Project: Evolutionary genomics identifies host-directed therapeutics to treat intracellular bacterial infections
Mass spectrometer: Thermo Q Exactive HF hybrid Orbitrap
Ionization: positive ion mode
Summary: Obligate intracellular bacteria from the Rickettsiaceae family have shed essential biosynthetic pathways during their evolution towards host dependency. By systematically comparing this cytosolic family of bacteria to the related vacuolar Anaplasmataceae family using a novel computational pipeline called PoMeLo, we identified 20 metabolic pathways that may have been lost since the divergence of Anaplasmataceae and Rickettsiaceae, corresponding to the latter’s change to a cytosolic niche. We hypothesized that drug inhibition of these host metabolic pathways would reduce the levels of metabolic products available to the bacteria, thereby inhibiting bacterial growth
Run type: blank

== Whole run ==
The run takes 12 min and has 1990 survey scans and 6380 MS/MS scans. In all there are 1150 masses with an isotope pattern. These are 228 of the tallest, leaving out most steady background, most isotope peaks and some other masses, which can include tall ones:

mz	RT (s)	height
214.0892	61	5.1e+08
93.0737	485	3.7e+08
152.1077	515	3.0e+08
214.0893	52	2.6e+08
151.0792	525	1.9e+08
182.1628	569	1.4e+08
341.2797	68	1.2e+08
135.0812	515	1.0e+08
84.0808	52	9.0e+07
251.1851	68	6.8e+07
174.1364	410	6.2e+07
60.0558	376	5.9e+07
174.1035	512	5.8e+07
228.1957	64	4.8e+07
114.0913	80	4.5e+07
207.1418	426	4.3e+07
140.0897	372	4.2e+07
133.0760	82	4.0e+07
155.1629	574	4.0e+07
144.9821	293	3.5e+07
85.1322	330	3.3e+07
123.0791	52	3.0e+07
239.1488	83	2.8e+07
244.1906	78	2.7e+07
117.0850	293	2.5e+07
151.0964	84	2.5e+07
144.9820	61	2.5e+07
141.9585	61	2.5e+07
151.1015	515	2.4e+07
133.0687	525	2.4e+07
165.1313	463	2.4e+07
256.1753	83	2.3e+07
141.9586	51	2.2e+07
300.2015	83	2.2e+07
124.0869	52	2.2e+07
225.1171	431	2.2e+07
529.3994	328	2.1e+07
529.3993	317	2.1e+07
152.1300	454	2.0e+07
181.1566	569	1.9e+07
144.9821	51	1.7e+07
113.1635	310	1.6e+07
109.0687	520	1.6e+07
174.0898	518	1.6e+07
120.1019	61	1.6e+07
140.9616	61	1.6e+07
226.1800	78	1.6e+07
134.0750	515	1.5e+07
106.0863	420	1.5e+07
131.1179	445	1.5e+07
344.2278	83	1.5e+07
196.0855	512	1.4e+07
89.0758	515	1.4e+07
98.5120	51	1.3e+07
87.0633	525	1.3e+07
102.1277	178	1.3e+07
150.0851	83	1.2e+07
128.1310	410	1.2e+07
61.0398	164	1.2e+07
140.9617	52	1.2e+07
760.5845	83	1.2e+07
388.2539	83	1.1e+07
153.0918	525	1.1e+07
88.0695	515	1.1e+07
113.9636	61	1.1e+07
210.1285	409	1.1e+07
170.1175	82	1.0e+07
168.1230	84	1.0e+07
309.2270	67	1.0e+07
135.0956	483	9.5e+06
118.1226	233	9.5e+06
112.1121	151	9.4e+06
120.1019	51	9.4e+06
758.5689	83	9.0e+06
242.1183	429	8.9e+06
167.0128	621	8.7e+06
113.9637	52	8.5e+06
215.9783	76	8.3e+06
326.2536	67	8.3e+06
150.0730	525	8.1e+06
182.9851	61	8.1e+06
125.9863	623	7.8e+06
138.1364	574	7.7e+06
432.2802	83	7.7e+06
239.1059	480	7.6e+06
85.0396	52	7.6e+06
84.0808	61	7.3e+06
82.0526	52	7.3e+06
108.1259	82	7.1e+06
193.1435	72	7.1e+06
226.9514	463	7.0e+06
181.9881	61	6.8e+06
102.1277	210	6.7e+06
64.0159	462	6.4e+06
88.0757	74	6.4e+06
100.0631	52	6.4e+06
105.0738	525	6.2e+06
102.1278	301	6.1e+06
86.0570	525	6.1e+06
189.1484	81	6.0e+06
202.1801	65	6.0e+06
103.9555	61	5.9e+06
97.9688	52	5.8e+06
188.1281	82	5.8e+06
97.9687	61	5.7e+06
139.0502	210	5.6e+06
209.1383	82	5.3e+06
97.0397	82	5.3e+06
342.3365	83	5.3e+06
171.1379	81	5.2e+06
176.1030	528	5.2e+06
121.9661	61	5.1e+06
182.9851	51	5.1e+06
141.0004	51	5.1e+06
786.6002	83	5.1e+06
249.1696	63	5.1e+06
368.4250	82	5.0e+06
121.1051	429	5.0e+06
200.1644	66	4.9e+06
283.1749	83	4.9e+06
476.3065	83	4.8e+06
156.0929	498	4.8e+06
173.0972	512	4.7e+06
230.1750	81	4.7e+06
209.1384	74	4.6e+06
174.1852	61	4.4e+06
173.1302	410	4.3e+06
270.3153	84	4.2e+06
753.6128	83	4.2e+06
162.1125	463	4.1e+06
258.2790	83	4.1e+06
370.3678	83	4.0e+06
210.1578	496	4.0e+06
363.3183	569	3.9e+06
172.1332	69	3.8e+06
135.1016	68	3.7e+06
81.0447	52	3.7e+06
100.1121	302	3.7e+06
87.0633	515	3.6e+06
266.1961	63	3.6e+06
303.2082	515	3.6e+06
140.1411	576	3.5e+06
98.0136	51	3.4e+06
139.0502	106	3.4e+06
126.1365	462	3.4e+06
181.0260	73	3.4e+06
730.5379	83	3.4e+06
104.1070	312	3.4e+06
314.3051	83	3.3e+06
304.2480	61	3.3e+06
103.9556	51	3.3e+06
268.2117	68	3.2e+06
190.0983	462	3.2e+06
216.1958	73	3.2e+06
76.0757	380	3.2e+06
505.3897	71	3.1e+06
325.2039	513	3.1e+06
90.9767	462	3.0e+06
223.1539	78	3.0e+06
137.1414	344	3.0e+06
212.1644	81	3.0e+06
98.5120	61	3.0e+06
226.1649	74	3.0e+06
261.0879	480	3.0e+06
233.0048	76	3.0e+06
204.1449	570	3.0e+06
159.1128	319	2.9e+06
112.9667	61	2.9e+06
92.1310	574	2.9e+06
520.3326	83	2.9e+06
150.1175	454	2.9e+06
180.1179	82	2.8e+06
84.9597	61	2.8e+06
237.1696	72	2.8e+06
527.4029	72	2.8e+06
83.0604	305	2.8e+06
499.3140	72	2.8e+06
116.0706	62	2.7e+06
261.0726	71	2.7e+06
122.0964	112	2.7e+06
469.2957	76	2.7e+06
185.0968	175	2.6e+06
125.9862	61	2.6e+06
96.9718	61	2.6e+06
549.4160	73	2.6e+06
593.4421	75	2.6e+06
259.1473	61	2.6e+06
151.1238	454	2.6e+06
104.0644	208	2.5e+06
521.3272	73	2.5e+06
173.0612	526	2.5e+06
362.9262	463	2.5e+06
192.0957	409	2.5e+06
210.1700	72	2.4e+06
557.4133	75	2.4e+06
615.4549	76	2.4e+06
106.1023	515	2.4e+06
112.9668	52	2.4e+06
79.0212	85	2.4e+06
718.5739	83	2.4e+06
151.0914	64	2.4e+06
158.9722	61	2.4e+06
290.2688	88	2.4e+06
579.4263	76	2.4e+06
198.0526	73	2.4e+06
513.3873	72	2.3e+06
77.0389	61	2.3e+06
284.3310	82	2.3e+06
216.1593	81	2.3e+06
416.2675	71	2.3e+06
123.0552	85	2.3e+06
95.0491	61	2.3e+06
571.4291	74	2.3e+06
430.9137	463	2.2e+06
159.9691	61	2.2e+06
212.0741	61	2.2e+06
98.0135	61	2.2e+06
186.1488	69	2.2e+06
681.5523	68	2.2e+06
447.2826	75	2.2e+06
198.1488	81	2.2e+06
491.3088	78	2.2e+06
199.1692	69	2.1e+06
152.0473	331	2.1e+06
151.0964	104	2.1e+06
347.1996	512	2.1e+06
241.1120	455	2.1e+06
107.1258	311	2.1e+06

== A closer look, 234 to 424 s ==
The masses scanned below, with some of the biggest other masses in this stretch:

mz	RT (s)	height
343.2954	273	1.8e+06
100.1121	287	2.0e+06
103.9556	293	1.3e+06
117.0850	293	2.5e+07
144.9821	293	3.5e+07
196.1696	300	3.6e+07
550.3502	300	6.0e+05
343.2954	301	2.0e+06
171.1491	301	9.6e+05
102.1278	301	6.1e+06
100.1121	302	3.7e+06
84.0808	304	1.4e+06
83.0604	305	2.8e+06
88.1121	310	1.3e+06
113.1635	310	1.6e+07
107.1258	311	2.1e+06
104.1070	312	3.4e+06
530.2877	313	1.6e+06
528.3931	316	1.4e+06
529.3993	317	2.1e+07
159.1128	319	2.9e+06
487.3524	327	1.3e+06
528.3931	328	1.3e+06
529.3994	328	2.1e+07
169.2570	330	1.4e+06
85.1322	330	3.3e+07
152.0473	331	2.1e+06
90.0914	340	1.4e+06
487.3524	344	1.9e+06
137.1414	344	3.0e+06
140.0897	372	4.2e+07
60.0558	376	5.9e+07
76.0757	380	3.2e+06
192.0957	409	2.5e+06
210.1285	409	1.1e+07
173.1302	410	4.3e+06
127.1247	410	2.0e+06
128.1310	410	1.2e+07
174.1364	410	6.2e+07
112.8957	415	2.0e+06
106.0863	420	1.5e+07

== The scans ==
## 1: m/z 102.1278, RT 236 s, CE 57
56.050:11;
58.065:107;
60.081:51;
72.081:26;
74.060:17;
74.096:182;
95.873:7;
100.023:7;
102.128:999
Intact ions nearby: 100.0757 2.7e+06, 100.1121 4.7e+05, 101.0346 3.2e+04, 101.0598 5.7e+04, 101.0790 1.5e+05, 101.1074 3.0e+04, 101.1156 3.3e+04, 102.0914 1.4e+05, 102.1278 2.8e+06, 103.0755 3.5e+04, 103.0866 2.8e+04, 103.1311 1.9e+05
Composition C6H16N+; not identified further. Estimated probability 1.00. Class: Organonitrogen compounds.
Peak assignments:
  58.065 = C3H8N+ loss of C3H8
  60.081 = C3H10N+ loss of C3H6
  72.081 = C4H10N+ loss of C2H6
  74.096 = C4H12N+ loss of C2H4
  102.128 = precursor

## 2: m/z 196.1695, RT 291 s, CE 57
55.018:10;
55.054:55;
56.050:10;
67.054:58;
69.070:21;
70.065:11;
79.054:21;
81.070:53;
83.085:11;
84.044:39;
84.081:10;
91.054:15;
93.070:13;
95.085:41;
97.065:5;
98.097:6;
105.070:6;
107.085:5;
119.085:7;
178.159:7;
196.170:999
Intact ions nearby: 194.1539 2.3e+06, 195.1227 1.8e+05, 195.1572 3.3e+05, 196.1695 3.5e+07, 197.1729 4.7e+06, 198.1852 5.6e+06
Likely formula C12H21NO ([M+H]+, ion C12H22NO+). Estimated probability 0.75.
Candidates for C12H21NO [M+H]+, with the chance of each:
  16% 5-[(E)-oct-1-enyl]pyrrolidin-2-one, CCCCCCC=CC1CCC(=O)N1
  84% not listed
Peak assignments:
  55.018 = C3H3O+ loss of C9H19N
  55.054 = C4H7+ loss of C8H15NO
  56.050 = C3H6N+ loss of C9H16O
  67.054 = C5H7+ loss of C7H15NO
  69.070 = C5H9+ loss of C7H13NO
  70.065 = C4H8N+ loss of C8H14O
  79.054 = C6H7+ loss of C6H15NO
  81.070 = C6H9+ loss of C6H13NO
  83.085 = C6H11+ loss of C6H11NO
  84.044 = C4H6NO+ loss of C8H16
  84.081 = C5H10N+ loss of C7H12O
  91.054 = C7H7+
  93.070 = C7H9+ loss of C5H13NO
  95.085 = C7H11+ loss of C5H11NO
  97.065 = C6H9O+ loss of C6H13N
  98.097 = C6H12N+ loss of C6H10O
  105.070 = C8H9+
  107.085 = C8H11+ loss of C4H11NO
  119.085 = C9H11+
  178.159 = C12H20N+ loss of H2O
  196.170 = precursor

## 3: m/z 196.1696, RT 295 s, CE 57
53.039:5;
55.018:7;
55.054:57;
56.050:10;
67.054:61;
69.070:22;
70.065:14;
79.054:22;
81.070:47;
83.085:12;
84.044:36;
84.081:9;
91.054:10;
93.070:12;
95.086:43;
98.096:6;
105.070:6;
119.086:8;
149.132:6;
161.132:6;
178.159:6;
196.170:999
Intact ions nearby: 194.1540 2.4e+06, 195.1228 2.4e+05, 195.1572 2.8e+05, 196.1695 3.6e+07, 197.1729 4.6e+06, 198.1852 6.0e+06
Composition C12H22NO+; not identified further. Estimated probability 1.00.
Peak assignments:
  53.039 = C4H5+ loss of C8H17NO
  55.018 = C3H3O+ loss of C9H19N
  55.054 = C4H7+ loss of C8H15NO
  56.050 = C3H6N+ loss of C9H16O
  67.054 = C5H7+ loss of C7H15NO
  69.070 = C5H9+ loss of C7H13NO
  70.065 = C4H8N+ loss of C8H14O
  79.054 = C6H7+ loss of C6H15NO
  81.070 = C6H9+ loss of C6H13NO
  83.085 = C6H11+ loss of C6H11NO
  84.044 = C4H6NO+ loss of C8H16
  84.081 = C5H10N+ loss of C7H12O
  91.054 = C7H7+
  93.070 = C7H9+ loss of C5H13NO
  95.086 = C7H11+ loss of C5H11NO
  98.096 = C6H12N+ loss of C6H10O
  105.070 = C8H9+
  119.086 = C9H11+
  149.132 = C11H17+ loss of CH5NO
  161.132 = C12H17+ loss of H2O + NH3
  178.159 = C12H20N+ loss of H2O
  196.170 = precursor

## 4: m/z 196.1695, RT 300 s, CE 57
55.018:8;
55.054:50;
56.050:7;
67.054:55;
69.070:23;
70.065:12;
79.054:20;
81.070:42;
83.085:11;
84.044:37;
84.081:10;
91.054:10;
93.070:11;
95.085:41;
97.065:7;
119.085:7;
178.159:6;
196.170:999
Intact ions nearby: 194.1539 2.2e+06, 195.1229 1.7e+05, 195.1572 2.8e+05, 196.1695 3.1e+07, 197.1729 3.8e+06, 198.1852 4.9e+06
Likely formula C12H21NO ([M+H]+, ion C12H22NO+). Estimated probability 0.75.
Candidates for C12H21NO [M+H]+, with the chance of each:
  17% 5-[(E)-oct-1-enyl]pyrrolidin-2-one, CCCCCCC=CC1CCC(=O)N1
  83% not listed
Peak assignments:
  55.018 = C3H3O+ loss of C9H19N
  55.054 = C4H7+ loss of C8H15NO
  56.050 = C3H6N+ loss of C9H16O
  67.054 = C5H7+ loss of C7H15NO
  69.070 = C5H9+ loss of C7H13NO
  70.065 = C4H8N+ loss of C8H14O
  79.054 = C6H7+ loss of C6H15NO
  81.070 = C6H9+ loss of C6H13NO
  83.085 = C6H11+ loss of C6H11NO
  84.044 = C4H6NO+ loss of C8H16
  84.081 = C5H10N+ loss of C7H12O
  91.054 = C7H7+
  93.070 = C7H9+ loss of C5H13NO
  95.085 = C7H11+ loss of C5H11NO
  97.065 = C6H9O+ loss of C6H13N
  119.085 = C9H11+
  178.159 = C12H20N+ loss of H2O
  196.170 = precursor

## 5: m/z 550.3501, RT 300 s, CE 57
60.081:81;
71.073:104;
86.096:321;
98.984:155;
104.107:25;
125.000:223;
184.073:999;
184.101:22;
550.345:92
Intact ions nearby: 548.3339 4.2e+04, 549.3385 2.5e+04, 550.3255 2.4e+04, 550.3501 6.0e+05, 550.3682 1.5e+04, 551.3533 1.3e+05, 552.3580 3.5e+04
Composition C27H53NO8P+; not identified further. Estimated probability 1.00.
Peak assignments:
  60.081 = C3H10N+
  86.096 = C5H12N+
  98.984 = H4O4P+
  125.000 = C2H6O4P+
  184.073 = C5H15NO4P+
  550.345 = precursor

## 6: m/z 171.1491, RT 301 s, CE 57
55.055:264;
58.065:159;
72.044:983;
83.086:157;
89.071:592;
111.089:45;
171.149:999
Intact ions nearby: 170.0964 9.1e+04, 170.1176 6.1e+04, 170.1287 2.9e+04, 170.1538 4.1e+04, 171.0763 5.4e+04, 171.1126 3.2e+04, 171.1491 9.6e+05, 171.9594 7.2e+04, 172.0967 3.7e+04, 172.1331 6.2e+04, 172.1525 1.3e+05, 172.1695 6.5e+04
Likely formula C9H18N2O ([M+H]+, ion C9H19N2O+). Estimated probability 0.90.
Candidates for C9H18N2O [M+H]+, with the chance of each:
  28% 3-Cyclohexyl-1,1-dimethylurea, CN(C)C(=O)NC1CCCCC1
  72% not listed
Peak assignments:
  55.055 = C4H7+ loss of C5H12N2O
  58.065 = C3H8N+ loss of C6H11NO
  72.044 = C3H6NO+ loss of C6H13N
  83.086 = C6H11+ loss of C3H8N2O
  89.071 = C3H9N2O+ loss of C6H10
  171.149 = precursor

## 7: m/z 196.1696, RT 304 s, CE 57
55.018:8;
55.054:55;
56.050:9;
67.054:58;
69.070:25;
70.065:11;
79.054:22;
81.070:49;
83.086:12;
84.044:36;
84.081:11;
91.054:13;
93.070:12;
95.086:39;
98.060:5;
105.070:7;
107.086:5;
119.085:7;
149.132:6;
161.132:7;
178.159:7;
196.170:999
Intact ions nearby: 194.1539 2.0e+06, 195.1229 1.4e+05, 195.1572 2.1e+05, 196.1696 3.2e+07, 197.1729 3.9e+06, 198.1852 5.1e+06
Likely formula C12H21NO ([M+H]+, ion C12H22NO+). Estimated probability 0.75.
Candidates for C12H21NO [M+H]+, with the chance of each:
  16% 5-[(E)-oct-1-enyl]pyrrolidin-2-one, CCCCCCC=CC1CCC(=O)N1
  84% not listed
Peak assignments:
  55.018 = C3H3O+ loss of C9H19N
  55.054 = C4H7+ loss of C8H15NO
  56.050 = C3H6N+ loss of C9H16O
  67.054 = C5H7+ loss of C7H15NO
  69.070 = C5H9+ loss of C7H13NO
  70.065 = C4H8N+ loss of C8H14O
  79.054 = C6H7+ loss of C6H15NO
  81.070 = C6H9+ loss of C6H13NO
  83.086 = C6H11+ loss of C6H11NO
  84.044 = C4H6NO+ loss of C8H16
  84.081 = C5H10N+ loss of C7H12O
  91.054 = C7H7+
  93.070 = C7H9+ loss of C5H13NO
  95.086 = C7H11+ loss of C5H11NO
  98.060 = C5H8NO+ loss of C7H14
  105.070 = C8H9+
  107.086 = C8H11+ loss of C4H11NO
  119.085 = C9H11+
  149.132 = C11H17+ loss of CH5NO
  161.132 = C12H17+ loss of H2O + NH3
  178.159 = C12H20N+ loss of H2O
  196.170 = precursor

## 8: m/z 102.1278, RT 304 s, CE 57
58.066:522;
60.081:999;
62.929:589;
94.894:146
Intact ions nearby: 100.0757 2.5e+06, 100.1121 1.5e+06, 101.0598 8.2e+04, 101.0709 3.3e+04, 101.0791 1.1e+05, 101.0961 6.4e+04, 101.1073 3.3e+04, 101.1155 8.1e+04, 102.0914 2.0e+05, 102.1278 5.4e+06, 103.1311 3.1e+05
Composition C6H16N+; not identified further. Estimated probability 1.00.
Peak assignments:
  58.066 = C3H8N+ loss of C3H8
  60.081 = C3H10N+ loss of C3H6

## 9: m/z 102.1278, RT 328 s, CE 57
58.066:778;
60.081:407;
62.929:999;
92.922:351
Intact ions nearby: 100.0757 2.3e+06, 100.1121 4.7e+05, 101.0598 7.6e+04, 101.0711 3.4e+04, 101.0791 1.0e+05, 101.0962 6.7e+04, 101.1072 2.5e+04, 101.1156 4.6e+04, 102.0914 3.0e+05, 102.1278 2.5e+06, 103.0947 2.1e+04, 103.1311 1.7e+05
Likely formula C6H15N ([M+H]+, ion C6H16N+). Much of the strong signal is not assigned to this ion.

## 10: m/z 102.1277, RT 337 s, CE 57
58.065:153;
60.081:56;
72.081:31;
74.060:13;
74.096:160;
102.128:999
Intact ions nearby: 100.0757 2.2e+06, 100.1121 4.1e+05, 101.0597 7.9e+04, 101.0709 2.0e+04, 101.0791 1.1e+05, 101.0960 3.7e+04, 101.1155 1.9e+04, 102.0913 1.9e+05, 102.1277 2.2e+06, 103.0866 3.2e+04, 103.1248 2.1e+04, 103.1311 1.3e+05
Composition C6H16N+; not identified further. Estimated probability 1.00.
Peak assignments:
  58.065 = C3H8N+ loss of C3H8
  60.081 = C3H10N+ loss of C3H6
  72.081 = C4H10N+ loss of C2H6
  74.096 = C4H12N+ loss of C2H4
  102.128 = precursor

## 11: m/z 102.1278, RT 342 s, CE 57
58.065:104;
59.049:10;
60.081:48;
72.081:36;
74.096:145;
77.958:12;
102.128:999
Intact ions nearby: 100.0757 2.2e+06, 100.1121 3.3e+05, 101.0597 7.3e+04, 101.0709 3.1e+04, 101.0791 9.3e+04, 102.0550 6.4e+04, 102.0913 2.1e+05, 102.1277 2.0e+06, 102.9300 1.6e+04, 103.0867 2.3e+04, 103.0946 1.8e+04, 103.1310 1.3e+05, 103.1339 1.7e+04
Likely formula C6H15N ([M+H]+, ion C6H16N+). Estimated probability 0.96. Class: Organonitrogen compounds.
Candidates for C6H15N [M+H]+, with the chance of each:
  40% Triethylamine, CCN(CC)CC
  60% not listed
Peak assignments:
  58.065 = C3H8N+ loss of C3H8
  60.081 = C3H10N+ loss of C3H6
  72.081 = C4H10N+ loss of C2H6
  74.096 = C4H12N+ loss of C2H4
  102.128 = precursor

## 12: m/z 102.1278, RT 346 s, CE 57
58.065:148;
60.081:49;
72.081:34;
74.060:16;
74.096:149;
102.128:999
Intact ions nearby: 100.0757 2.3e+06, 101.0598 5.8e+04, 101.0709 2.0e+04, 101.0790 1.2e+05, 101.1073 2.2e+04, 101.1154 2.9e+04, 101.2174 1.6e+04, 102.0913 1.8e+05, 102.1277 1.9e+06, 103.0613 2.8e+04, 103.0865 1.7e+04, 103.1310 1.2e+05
Composition C6H16N+; not identified further. Estimated probability 1.00. Class: Organonitrogen compounds.
Peak assignments:
  58.065 = C3H8N+ loss of C3H8
  60.081 = C3H10N+ loss of C3H6
  72.081 = C4H10N+ loss of C2H6
  74.096 = C4H12N+ loss of C2H4
  102.128 = precursor

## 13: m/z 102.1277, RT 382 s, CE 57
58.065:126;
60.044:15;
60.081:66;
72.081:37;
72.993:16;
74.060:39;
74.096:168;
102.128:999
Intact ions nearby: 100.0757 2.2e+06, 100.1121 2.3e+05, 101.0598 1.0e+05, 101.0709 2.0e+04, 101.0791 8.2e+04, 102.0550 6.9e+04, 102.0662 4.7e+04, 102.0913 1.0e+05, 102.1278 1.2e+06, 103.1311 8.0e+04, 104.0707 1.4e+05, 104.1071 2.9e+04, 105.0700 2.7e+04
Composition C6H16N+; not identified further. Estimated probability 1.00. Class: Organonitrogen compounds.
Peak assignments:
  58.065 = C3H8N+ loss of C3H8
  60.081 = C3H10N+ loss of C3H6
  72.081 = C4H10N+ loss of C2H6
  74.096 = C4H12N+ loss of C2H4
  102.128 = precursor

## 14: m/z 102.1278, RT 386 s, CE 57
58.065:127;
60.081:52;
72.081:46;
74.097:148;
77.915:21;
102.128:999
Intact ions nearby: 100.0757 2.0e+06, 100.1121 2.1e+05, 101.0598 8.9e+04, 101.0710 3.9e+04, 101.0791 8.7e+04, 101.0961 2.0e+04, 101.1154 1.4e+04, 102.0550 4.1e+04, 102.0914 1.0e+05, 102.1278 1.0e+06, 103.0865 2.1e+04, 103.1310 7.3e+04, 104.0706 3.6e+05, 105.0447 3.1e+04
Composition C6H16N+; not identified further. Estimated probability 1.00. Class: Organonitrogen compounds.
Peak assignments:
  58.065 = C3H8N+ loss of C3H8
  60.081 = C3H10N+ loss of C3H6
  72.081 = C4H10N+ loss of C2H6
  74.097 = C4H12N+ loss of C2H4
  102.128 = precursor

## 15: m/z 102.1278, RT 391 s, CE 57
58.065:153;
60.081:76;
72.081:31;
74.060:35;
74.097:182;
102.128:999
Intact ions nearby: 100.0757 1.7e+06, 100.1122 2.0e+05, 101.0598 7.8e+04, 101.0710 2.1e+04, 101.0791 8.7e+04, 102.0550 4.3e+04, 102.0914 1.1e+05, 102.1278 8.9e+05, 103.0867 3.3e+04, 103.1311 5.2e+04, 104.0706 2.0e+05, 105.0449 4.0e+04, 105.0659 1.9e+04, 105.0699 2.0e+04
Likely formula C6H15N ([M+H]+, ion C6H16N+). Estimated probability 0.90. Class: Organonitrogen compounds.
Candidates for C6H15N [M+H]+, with the chance of each:
  34% Triethylamine, CCN(CC)CC
  21% hexylamine, CCCCCCN
  45% not listed
Peak assignments:
  58.065 = C3H8N+ loss of C3H8
  60.081 = C3H10N+ loss of C3H6
  72.081 = C4H10N+ loss of C2H6
  74.097 = C4H12N+ loss of C2H4
  102.128 = precursor

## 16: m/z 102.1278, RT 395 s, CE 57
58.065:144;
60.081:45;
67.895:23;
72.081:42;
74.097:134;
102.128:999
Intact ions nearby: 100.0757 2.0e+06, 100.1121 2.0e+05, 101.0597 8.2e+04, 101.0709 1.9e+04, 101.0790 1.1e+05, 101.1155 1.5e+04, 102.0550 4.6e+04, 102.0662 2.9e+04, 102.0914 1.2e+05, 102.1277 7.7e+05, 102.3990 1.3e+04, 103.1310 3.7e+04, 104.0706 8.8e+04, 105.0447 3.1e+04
Composition C6H16N+; not identified further. Estimated probability 1.00. Class: Organonitrogen compounds.
Peak assignments:
  58.065 = C3H8N+ loss of C3H8
  60.081 = C3H10N+ loss of C3H6
  72.081 = C4H10N+ loss of C2H6
  74.097 = C4H12N+ loss of C2H4
  102.128 = precursor

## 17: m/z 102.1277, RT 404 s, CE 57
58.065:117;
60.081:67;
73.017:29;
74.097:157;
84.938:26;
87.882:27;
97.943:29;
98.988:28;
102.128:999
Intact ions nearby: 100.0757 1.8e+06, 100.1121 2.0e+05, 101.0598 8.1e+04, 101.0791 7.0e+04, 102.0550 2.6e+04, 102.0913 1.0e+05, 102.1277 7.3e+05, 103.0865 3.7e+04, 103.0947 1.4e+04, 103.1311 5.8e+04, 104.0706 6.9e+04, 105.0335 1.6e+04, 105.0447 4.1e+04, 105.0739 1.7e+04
Likely formula C6H15N ([M+H]+, ion C6H16N+). Estimated probability 0.96. Class: Organonitrogen compounds.
Candidates for C6H15N [M+H]+, with the chance of each:
  49% Triethylamine, CCN(CC)CC
  10% hexylamine, CCCCCCN
  6% 1,3-Dimethylbutylamine, CC(C)CC(C)N
  35% not listed
Peak assignments:
  58.065 = C3H8N+ loss of C3H8
  60.081 = C3H10N+ loss of C3H6
  74.097 = C4H12N+ loss of C2H4
  102.128 = precursor

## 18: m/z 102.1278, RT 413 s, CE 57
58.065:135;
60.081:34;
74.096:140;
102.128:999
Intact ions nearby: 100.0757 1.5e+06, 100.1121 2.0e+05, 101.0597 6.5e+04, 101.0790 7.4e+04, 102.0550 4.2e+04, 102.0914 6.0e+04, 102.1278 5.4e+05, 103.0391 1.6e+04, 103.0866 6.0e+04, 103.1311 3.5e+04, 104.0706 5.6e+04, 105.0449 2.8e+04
Likely formula C6H15N ([M+H]+, ion C6H16N+). Estimated probability 0.84.
Candidates for C6H15N [M+H]+, with the chance of each:
  41% Triethylamine, CCN(CC)CC
  26% hexylamine, CCCCCCN
  3% 1,3-Dimethylbutylamine, CC(C)CC(C)N
  30% not listed
Peak assignments:
  58.065 = C3H8N+ loss of C3H8
  60.081 = C3H10N+ loss of C3H6
  74.096 = C4H12N+ loss of C2H4
  102.128 = precursor

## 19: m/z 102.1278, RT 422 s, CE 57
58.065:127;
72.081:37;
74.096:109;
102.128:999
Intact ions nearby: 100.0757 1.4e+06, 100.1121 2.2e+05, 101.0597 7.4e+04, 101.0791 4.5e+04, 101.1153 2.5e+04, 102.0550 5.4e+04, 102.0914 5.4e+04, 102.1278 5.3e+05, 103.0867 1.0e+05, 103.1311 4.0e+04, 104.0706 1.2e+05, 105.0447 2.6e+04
Likely Triethylamine, CCN(CC)CC (C6H15N, [M+H]+). Estimated probability 0.77. Class: Organonitrogen compounds.
Candidates for C6H15N [M+H]+, with the chance of each:
  77% Triethylamine, CCN(CC)CC
  23% not listed
Peak assignments:
  58.065 = C3H8N+ loss of C3H8
  72.081 = C4H10N+ loss of C2H6
  74.096 = C4H12N+ loss of C2H4
  102.128 = precursor

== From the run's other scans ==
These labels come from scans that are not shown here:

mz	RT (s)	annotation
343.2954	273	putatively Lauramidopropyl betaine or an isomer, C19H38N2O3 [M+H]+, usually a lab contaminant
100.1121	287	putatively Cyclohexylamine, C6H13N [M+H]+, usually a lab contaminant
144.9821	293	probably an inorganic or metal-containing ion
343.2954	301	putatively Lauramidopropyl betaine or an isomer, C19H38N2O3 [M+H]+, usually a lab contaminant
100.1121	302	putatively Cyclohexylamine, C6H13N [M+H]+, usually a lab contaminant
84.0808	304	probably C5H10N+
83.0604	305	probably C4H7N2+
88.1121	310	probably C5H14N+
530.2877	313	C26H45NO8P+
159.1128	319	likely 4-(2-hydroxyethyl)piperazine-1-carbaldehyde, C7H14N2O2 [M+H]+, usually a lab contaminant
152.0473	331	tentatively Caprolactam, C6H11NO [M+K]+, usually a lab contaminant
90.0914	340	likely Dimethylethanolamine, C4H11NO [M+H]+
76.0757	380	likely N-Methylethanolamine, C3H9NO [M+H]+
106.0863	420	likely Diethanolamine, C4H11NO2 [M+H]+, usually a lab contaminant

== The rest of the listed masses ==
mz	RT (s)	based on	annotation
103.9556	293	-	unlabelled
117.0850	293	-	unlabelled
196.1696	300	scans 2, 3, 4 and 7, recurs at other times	probably C12H21NO [M+H]+ (perhaps background, or a peak's tail)
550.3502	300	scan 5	C27H53NO8P+
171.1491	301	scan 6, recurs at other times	probably C9H18N2O [M+H]+ (perhaps background, or a peak's tail)
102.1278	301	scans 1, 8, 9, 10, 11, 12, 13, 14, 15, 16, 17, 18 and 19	likely Triethylamine, C6H15N [M+H]+, usually a lab contaminant
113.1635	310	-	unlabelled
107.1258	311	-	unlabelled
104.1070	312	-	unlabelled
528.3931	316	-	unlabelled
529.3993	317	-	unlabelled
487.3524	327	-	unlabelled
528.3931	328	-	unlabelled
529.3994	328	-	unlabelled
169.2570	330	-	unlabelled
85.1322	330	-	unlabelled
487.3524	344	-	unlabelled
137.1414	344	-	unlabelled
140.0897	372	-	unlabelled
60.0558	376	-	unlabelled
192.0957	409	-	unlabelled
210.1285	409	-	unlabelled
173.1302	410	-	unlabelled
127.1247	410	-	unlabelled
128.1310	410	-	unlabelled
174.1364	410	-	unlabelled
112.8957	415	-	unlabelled